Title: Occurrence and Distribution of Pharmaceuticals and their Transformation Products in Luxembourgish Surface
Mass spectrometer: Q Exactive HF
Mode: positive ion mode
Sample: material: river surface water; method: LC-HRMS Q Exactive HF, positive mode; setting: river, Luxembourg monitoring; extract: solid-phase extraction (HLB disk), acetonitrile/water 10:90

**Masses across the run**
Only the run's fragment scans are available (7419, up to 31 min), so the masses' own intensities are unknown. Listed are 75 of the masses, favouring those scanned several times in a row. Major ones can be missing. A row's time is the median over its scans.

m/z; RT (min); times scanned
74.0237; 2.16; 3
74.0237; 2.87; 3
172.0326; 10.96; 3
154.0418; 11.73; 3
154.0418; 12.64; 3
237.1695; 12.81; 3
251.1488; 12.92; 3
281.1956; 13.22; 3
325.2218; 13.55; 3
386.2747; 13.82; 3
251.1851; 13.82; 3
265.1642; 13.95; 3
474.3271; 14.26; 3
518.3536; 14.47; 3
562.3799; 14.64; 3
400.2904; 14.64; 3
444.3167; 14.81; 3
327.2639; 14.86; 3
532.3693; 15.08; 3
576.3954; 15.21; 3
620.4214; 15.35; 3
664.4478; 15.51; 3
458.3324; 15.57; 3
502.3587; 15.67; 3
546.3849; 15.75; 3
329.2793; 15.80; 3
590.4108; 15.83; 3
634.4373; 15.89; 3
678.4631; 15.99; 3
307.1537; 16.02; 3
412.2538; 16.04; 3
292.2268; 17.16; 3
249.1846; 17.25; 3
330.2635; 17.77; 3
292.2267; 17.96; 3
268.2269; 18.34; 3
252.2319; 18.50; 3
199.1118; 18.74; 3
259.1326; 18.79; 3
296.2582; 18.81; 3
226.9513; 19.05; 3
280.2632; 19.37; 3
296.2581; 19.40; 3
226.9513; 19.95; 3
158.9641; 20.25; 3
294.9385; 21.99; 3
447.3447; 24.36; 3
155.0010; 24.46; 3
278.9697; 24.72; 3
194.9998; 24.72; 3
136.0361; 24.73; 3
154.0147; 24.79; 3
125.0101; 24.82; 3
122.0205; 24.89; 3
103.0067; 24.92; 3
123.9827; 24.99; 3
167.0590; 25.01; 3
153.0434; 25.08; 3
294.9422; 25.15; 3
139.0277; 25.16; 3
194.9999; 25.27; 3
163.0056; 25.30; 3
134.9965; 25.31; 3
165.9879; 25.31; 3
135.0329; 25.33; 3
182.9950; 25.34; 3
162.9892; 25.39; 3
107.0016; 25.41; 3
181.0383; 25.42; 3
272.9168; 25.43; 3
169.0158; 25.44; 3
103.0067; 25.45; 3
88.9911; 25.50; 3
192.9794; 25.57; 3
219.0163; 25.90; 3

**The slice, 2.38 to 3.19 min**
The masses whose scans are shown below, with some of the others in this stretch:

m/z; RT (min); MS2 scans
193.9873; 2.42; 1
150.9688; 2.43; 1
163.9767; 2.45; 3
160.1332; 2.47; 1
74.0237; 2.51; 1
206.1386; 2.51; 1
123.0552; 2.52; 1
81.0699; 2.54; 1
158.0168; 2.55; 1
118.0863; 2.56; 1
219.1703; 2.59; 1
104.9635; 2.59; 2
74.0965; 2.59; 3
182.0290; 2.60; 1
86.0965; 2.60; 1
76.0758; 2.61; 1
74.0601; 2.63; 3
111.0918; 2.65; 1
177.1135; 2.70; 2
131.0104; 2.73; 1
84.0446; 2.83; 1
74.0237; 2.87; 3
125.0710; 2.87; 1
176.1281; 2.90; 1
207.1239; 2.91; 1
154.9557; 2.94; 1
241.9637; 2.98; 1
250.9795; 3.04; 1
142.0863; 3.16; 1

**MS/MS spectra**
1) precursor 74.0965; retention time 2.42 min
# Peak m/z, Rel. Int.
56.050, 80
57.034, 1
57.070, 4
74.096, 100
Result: Ion formula probably C4H12N+. Possibly formed in the source.

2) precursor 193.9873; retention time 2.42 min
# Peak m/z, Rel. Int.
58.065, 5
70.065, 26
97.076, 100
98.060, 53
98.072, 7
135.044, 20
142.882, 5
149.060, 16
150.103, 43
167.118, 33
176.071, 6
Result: Formula: undetermined. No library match.

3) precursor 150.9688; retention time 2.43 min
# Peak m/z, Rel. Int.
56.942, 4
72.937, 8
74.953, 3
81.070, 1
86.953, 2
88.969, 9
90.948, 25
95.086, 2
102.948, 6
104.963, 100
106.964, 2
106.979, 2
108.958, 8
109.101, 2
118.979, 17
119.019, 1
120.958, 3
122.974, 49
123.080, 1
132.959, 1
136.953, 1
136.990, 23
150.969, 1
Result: Likely inorganic or metal-containing ion.

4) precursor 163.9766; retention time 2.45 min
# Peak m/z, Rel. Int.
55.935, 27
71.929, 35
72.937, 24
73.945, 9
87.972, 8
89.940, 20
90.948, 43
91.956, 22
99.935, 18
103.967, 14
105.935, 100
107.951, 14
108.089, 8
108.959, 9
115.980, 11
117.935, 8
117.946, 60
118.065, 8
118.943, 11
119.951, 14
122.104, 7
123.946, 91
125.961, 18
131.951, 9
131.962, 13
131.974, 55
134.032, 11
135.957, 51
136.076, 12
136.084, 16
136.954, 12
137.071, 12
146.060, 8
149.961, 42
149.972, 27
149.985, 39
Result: Likely inorganic or metal-containing ion.

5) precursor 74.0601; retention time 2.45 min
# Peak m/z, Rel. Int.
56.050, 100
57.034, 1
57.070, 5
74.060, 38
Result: Ion C3H8NO+, likely [M+H]+ of C3H7NO; structure open.
Possible structures for C3H7NO [M+H]+ (probability): 28% Aminoacetone, CC(=O)CN; 72% not listed
Fragment ions: 74.060 C3H8NO+ precursor; 56.050 C3H6N+ (H2O lost)

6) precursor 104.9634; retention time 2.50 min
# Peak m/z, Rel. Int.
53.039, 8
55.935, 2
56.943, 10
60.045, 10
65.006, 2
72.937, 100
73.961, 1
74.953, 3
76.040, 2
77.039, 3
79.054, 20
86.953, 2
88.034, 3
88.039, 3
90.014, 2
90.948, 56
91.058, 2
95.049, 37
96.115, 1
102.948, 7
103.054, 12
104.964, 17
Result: Probably not a sample metabolite as such: iron adduct ion, FeCH5O2+.

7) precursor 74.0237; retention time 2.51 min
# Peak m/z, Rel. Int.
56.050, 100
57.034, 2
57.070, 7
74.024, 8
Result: Ion formula probably C2H4NO2+. Possibly formed in the source.

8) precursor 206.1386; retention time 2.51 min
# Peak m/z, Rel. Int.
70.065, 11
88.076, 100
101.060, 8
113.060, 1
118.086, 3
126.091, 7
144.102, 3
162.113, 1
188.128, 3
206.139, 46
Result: Composition C9H20NO4+; not identified further.
Fragment ions: 206.139 C9H20NO4+ precursor; 126.091 C7H12NO+; 101.060 C5H9O2+ (C4H11NO2 lost); 88.076 C4H10NO+ (C5H10O3 lost); 70.065 C4H8N+ (C5H12O4 lost)

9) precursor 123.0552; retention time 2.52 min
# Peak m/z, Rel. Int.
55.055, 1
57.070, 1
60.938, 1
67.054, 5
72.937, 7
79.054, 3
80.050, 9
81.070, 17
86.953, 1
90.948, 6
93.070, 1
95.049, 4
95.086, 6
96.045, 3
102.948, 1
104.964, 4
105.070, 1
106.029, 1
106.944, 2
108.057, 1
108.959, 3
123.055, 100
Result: Composition C6H7N2O+; not identified further.

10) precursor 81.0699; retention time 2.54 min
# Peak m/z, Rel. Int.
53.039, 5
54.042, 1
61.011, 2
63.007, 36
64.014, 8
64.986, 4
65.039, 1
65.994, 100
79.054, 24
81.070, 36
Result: Composition C6H9+; not identified further. Possibly formed in the source.

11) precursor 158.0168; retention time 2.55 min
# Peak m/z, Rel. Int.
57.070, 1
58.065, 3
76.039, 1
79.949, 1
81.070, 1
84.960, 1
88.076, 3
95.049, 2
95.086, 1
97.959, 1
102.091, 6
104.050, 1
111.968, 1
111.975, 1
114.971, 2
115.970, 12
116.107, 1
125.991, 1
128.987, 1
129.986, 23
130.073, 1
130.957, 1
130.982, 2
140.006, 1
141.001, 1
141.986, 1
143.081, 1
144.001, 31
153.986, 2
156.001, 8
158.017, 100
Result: Likely metal adduct ion.

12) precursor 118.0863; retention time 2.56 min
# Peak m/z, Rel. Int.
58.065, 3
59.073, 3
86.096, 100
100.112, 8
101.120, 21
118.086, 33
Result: Composition C5H12NO2+; not identified further.

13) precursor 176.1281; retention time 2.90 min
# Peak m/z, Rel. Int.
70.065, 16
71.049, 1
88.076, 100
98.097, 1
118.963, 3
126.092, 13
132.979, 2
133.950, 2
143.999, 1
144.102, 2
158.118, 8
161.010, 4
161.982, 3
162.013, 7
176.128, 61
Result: Ion C8H18NO3+, likely [M+H]+ of C8H17NO3; structure open.
Possible structures for C8H17NO3 [M+H]+ (probability): 11% methyl 3-(2-hydroxypropylamino)-2-methylpropanoate, COC(=O)C(C)CNCC(C)O; 89% not listed
Fragment ions: 176.128 C8H18NO3+ precursor; 158.118 C8H16NO2+ (H2O lost); 126.092 C7H12NO+; 88.076 C4H10NO+ (C4H8O2 lost); 70.065 C4H8N+ (C4H10O3 lost)

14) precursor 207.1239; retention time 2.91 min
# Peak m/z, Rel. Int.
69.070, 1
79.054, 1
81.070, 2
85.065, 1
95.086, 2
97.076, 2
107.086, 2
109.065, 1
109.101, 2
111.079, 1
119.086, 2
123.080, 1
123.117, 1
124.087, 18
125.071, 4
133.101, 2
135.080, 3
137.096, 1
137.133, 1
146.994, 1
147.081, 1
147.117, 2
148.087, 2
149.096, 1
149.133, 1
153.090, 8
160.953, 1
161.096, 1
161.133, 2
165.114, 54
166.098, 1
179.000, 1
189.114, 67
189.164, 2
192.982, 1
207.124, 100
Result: Composition C10H15N4O+; not identified further. Class: Organonitrogen compounds.
Fragment ions: 207.124 C10H15N4O+ precursor; 189.114 C10H13N4+ (H2O lost); 165.114 C8H13N4+ (C2H2O lost); 153.090 C7H11N3O+•; 125.071 C6H9N2O+ (C4H6N2 lost); 124.087 C6H10N3+ (C4H5NO lost)

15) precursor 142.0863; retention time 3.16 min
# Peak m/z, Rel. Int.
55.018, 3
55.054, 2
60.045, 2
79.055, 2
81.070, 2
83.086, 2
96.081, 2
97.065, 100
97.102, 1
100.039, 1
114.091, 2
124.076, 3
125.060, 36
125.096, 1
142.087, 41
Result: Composition C7H12NO2+; not identified further.
Fragment ions: 142.087 C7H12NO2+ precursor; 125.060 C7H9O2+ (NH3 lost); 97.065 C6H9O+ (CH3NO lost)

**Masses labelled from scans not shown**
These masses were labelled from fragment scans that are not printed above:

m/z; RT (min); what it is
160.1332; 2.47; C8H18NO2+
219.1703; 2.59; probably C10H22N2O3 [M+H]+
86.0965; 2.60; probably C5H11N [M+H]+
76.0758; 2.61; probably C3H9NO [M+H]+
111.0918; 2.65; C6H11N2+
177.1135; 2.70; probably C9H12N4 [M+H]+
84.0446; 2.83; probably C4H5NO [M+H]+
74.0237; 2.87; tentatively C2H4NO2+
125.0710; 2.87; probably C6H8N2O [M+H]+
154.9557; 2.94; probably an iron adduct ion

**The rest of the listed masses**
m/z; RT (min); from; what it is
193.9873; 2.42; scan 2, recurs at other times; unknown (perhaps background, or a peak's tail)
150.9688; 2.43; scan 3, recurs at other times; probably an inorganic or metal-containing ion (perhaps background, or a peak's tail)
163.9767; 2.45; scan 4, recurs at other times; probably an inorganic or metal-containing ion (perhaps background, or a peak's tail)
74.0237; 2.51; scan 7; tentatively C2H4NO2+
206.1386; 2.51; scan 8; C9H20NO4+
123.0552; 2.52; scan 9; probably C6H7N2O+
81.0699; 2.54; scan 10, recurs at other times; probably C6H9+ (perhaps background, or a peak's tail)
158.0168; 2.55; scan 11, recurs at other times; probably a metal adduct ion (perhaps background, or a peak's tail)
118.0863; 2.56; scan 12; probably C5H12NO2+
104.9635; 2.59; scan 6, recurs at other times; probably an iron adduct ion (perhaps background, or a peak's tail)
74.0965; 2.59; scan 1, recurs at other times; tentatively C4H12N+ (perhaps background, or a peak's tail)
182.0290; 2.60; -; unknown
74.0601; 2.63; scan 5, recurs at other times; probably C3H7NO [M+H]+ (perhaps background, or a peak's tail)
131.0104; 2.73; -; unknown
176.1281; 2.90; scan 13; probably C8H17NO3 [M+H]+
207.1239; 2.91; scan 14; C10H15N4O+
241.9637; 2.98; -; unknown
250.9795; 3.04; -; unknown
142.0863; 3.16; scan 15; C7H12NO2+